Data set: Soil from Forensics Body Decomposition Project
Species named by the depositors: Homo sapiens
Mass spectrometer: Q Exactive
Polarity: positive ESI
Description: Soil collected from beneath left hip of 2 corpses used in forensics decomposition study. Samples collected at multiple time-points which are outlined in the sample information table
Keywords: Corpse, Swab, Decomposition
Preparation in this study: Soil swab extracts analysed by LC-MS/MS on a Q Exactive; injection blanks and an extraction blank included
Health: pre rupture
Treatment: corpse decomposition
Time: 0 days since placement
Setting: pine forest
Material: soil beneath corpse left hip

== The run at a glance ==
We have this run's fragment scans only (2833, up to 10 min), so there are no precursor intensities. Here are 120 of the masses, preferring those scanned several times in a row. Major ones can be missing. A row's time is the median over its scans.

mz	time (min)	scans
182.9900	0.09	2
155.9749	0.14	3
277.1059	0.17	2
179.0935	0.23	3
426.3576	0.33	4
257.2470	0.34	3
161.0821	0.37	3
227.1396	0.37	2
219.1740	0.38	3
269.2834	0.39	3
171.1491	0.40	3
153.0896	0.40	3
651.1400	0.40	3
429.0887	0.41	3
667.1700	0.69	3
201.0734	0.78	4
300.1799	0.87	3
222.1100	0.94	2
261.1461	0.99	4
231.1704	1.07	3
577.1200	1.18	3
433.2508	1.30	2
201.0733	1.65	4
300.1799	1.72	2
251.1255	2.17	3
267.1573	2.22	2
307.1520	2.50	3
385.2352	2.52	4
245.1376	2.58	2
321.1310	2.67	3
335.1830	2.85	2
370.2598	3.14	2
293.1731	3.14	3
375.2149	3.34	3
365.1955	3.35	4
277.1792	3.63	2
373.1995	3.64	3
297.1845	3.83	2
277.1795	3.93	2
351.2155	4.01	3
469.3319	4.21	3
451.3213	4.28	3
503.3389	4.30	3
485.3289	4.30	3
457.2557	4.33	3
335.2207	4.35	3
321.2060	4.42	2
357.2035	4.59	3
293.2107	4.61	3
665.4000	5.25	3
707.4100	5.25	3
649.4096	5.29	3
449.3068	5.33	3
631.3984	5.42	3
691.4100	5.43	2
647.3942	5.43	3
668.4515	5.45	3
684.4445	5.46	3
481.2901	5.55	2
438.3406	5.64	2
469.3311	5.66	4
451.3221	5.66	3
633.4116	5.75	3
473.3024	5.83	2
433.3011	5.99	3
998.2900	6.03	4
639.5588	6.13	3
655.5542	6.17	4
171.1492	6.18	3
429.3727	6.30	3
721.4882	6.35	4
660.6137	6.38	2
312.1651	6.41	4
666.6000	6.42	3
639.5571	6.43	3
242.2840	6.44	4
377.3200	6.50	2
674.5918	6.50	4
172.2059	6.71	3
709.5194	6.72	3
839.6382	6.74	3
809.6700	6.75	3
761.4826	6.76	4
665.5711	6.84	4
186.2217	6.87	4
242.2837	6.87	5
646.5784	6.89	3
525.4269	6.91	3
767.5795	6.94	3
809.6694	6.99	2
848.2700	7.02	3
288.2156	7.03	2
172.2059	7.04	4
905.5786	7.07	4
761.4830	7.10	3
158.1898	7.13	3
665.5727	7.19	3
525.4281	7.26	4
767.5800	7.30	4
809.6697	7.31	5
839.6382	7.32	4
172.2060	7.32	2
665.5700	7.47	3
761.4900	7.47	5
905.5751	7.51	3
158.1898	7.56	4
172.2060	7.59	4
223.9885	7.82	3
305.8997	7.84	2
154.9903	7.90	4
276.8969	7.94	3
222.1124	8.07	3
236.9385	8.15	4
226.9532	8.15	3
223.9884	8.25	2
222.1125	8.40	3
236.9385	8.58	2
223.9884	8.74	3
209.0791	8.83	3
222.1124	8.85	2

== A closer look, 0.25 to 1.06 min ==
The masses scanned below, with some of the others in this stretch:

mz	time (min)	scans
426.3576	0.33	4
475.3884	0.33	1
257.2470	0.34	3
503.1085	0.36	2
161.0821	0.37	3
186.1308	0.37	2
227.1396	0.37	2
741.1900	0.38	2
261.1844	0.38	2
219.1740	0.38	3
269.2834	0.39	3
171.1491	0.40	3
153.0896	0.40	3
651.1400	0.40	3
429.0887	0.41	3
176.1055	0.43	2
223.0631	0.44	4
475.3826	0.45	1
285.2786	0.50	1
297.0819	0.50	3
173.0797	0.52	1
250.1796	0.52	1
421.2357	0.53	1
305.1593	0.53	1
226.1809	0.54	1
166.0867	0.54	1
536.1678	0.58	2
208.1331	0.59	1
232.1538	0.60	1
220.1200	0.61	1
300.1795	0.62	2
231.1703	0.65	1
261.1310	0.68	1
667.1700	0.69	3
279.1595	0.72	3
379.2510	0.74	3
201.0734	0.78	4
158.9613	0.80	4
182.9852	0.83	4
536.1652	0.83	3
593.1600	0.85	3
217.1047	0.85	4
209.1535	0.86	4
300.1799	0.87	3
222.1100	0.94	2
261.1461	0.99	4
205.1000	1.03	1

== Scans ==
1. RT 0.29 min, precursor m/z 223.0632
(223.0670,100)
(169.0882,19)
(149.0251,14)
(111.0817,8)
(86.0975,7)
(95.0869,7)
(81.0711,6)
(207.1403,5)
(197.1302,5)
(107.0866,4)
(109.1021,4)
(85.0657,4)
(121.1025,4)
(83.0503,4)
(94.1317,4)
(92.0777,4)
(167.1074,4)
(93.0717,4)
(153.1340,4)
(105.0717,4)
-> Not annotated.

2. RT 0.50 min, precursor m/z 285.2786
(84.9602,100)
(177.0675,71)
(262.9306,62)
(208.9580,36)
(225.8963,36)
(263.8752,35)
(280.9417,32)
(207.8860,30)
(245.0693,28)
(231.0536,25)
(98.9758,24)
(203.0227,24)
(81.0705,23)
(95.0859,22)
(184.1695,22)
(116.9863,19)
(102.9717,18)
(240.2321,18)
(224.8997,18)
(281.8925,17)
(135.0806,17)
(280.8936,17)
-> Tentative composition C18H37O2+. Some main peaks are unassigned, so the spectrum may be mixed.

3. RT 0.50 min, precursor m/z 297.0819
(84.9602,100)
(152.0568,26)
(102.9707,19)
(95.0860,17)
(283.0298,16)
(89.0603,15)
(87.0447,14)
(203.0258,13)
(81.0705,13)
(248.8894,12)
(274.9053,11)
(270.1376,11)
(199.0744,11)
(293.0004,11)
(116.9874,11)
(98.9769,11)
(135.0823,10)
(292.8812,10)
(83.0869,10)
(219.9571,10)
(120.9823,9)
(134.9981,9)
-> Small ions: 95.0860 C7H11+, 89.0603 C4H9O2+, 87.0447 C4H7O2+, 81.0705 C6H9+.

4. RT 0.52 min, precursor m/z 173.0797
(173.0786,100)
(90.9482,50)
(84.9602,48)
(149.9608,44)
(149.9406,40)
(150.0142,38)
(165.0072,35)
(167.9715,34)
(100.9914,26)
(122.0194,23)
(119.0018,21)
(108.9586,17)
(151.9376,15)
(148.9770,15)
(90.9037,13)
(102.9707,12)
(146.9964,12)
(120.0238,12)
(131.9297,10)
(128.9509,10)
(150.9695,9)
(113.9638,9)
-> No confident match or formula.

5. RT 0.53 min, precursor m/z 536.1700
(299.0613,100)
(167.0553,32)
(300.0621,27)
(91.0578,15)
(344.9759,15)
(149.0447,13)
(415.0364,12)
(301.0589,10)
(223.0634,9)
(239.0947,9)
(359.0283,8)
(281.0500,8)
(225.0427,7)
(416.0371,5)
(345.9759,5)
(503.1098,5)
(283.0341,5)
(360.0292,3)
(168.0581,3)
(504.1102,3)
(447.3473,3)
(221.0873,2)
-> Likely siloxane background ion.

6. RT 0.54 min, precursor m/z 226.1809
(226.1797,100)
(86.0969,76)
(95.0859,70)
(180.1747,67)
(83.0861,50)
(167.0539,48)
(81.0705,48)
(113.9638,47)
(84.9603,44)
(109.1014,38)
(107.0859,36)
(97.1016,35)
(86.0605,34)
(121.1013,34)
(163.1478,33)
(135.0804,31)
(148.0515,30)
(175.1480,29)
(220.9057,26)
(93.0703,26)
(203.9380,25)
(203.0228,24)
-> Tentative composition C13H24NO2+. This scan alone may not settle the call.
Peak formulas, by exact mass:
81.0705: C6H9+
83.0861: C6H11+
93.0703: C7H9+
95.0859: C7H11+
97.1016: C7H13+
107.0859: C8H11+
109.1014: C8H13+
163.1478: C12H19+ (CH5NO2 lost)
180.1747: C12H22N+ (CH2O2 lost)
226.1797: C13H24NO2+ (precursor)

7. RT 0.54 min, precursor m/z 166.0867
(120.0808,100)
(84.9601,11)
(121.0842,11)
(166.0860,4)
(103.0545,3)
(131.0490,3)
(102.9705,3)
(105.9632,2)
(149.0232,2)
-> Putatively Phenylalanine (C9H11NO2, [M+H]+): NC(Cc1ccccc1)C(=O)O.
Peak formulas, by exact mass:
103.0545: C8H7+ (CH5NO2 lost)
120.0808: C8H10N+ (CH2O2 lost)
131.0490: C9H7O+ (H2O + NH3 lost)
166.0860: C9H12NO2+ (precursor)

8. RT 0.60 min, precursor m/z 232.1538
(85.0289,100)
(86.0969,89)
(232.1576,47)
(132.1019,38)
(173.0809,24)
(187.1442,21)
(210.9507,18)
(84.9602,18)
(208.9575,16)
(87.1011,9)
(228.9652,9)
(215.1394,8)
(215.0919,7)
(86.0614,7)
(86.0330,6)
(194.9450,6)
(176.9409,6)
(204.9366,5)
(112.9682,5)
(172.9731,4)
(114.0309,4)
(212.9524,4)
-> The ion is C11H22NO4+.
Peak formulas, by exact mass:
85.0289: C4H5O2+
86.0969: C5H12N+
132.1019: C6H14NO2+
173.0809: C8H13O4+ (C3H9N lost)

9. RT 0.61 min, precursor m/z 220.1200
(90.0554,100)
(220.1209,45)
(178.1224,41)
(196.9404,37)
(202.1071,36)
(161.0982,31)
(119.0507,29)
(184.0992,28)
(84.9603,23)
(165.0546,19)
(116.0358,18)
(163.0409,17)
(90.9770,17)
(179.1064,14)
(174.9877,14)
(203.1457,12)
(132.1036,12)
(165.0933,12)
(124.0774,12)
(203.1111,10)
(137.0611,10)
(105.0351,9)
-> Mass differences fit 2 H2O to 184.0992. Small ions: 90.0554 C3H8NO2+.

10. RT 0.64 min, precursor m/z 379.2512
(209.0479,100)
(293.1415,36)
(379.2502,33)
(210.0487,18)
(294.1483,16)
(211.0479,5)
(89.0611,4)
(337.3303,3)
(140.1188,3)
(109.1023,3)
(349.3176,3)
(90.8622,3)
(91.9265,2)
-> Ranked ion formulas (unconfirmed): C19H39O5S+, score 0.53. The first would be C19H38O5S as [M+H]+. Assuming C19H39O5S+: assigned product ions: 293.1415 C13H25O5S+, 209.0479 C7H13O5S+.

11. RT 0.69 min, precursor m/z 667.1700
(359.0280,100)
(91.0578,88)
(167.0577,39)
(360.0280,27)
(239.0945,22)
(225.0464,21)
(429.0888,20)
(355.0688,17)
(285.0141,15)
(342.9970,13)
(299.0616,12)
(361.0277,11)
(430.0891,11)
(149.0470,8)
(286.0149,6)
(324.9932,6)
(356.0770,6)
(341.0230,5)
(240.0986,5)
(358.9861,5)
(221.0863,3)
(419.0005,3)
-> Likely siloxane background ion.

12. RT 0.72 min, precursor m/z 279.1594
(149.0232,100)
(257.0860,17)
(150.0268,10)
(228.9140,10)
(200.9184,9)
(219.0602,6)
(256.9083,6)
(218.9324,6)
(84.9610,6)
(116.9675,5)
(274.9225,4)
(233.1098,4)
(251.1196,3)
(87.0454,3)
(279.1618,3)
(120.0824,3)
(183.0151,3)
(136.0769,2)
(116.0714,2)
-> C16H23O4+; most likely C16H22O4 as [M+H]+. No structure assigned.
Peak formulas, by exact mass:
149.0232: C8H5O3+
279.1618: C16H23O4+ (precursor)

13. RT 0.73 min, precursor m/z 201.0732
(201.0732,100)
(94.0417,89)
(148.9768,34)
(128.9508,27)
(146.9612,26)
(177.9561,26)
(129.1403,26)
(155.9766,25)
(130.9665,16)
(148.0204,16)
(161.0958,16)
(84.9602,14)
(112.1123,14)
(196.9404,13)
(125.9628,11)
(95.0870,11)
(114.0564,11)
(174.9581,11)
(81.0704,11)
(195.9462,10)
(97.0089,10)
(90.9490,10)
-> No annotation.

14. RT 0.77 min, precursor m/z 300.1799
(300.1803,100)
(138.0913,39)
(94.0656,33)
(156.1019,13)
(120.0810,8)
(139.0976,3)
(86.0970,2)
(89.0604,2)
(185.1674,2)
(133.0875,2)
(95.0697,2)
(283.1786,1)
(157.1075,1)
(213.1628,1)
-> Putatively Rinderine (C15H25NO5, [M+H]+): CC(C)C(O)(C(=O)OCC1=CCN2CCC(O)C12)C(C)O Isomers are not excluded.
Peak formulas, by exact mass:
94.0656: C6H8N+
120.0810: C8H10N+
138.0913: C8H12NO+ (*CC1=CCN2CCC(O)C12)
156.1019: C8H14NO2+ (*OCC1=CCN2CCC(O)C12)
300.1803: C15H26NO5+ (precursor)

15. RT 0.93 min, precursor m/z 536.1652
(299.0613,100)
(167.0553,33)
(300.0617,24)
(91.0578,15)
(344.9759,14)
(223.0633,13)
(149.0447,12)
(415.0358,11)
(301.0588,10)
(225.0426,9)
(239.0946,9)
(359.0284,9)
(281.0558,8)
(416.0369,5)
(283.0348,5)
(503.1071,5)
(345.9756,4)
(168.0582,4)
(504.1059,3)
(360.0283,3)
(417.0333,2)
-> Likely siloxane background ion.

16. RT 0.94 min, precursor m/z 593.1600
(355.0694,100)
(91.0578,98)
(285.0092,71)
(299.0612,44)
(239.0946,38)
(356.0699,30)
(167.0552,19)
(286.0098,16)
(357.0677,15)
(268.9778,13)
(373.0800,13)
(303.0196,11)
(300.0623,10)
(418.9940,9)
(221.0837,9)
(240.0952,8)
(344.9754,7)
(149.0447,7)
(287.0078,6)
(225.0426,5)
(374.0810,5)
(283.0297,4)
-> Likely siloxane background ion.

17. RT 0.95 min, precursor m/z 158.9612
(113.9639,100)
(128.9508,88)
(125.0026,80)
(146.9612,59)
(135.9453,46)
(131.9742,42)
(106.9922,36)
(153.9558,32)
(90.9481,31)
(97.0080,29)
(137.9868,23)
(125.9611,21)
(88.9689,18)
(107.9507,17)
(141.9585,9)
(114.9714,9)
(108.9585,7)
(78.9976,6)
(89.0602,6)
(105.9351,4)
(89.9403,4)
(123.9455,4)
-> Likely inorganic or metal-containing ion.

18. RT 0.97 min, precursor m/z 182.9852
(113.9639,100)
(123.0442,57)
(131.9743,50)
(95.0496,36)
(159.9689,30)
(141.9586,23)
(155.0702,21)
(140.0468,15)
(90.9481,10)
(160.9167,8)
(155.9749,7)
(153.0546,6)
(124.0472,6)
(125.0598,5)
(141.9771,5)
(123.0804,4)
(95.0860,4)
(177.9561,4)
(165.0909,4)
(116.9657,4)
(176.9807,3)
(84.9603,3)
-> Reads as iron adduct ion (FeC5H7N2O2+).

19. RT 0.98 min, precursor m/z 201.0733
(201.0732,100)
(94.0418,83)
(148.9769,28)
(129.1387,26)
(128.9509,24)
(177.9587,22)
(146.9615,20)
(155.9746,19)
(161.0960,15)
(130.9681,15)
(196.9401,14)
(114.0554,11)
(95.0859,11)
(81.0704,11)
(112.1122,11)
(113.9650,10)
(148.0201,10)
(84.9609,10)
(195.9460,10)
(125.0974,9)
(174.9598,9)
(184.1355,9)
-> Unassigned.

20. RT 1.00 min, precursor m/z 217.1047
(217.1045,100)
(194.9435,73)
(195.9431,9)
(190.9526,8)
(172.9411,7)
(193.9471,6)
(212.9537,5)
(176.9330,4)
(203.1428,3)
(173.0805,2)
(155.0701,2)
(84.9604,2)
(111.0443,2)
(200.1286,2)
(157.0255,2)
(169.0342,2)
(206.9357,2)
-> Likely inorganic or metal-containing ion.

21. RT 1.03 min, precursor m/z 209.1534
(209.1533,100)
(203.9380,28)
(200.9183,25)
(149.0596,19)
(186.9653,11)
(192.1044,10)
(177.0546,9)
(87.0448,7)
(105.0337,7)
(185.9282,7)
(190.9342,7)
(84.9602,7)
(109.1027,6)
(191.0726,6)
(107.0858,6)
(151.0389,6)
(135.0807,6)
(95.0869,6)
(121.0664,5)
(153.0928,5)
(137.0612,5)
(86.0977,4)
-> Small ions: 135.0807 C9H11O+, 107.0858 C8H11+, 87.0448 C4H7O2+.

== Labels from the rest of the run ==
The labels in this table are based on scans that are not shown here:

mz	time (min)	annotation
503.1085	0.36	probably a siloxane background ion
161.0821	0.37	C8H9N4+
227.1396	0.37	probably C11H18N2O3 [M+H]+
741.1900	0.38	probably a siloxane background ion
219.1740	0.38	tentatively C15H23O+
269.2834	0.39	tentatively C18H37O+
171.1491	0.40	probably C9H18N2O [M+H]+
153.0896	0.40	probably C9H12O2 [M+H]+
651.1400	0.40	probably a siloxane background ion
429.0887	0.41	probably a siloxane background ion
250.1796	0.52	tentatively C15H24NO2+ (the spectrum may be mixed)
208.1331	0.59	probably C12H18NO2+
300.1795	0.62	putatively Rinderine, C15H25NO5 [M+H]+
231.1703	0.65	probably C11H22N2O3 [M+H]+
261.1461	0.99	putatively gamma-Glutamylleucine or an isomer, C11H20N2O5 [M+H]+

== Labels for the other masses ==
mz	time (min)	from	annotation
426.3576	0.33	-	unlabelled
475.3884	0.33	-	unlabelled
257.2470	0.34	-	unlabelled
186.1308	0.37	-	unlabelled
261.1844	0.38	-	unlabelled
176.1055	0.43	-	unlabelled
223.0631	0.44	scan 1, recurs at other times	unlabelled (perhaps background, or a peak's tail)
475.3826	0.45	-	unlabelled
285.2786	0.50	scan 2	tentatively C18H37O2+ (the spectrum may be mixed)
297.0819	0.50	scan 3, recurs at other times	unlabelled (perhaps background, or a peak's tail)
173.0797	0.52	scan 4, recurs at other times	unlabelled (perhaps background, or a peak's tail)
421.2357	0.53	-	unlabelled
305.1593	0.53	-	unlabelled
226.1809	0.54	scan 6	tentatively C13H24NO2+
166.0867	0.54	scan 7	putatively Phenylalanine, C9H11NO2 [M+H]+
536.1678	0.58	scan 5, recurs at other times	probably a siloxane background ion (perhaps background, or a peak's tail)
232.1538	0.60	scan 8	C11H22NO4+
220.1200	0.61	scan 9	unlabelled
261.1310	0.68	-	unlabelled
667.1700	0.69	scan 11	probably a siloxane background ion
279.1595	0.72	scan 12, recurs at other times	probably C16H22O4 [M+H]+ (perhaps background, or a peak's tail)
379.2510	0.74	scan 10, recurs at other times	unlabelled (perhaps background, or a peak's tail)
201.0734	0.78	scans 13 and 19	unlabelled
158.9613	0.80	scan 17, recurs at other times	probably an inorganic or metal-containing ion (perhaps background, or a peak's tail)
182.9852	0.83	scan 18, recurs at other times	probably an iron adduct ion (perhaps background, or a peak's tail)
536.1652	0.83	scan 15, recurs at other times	probably a siloxane background ion (perhaps background, or a peak's tail)
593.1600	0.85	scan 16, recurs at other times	probably a siloxane background ion (perhaps background, or a peak's tail)
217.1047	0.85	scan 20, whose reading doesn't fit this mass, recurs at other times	unlabelled (perhaps background, or a peak's tail)
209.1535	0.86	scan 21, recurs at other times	unlabelled (perhaps background, or a peak's tail)
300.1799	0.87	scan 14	putatively Rinderine, C15H25NO5 [M+H]+
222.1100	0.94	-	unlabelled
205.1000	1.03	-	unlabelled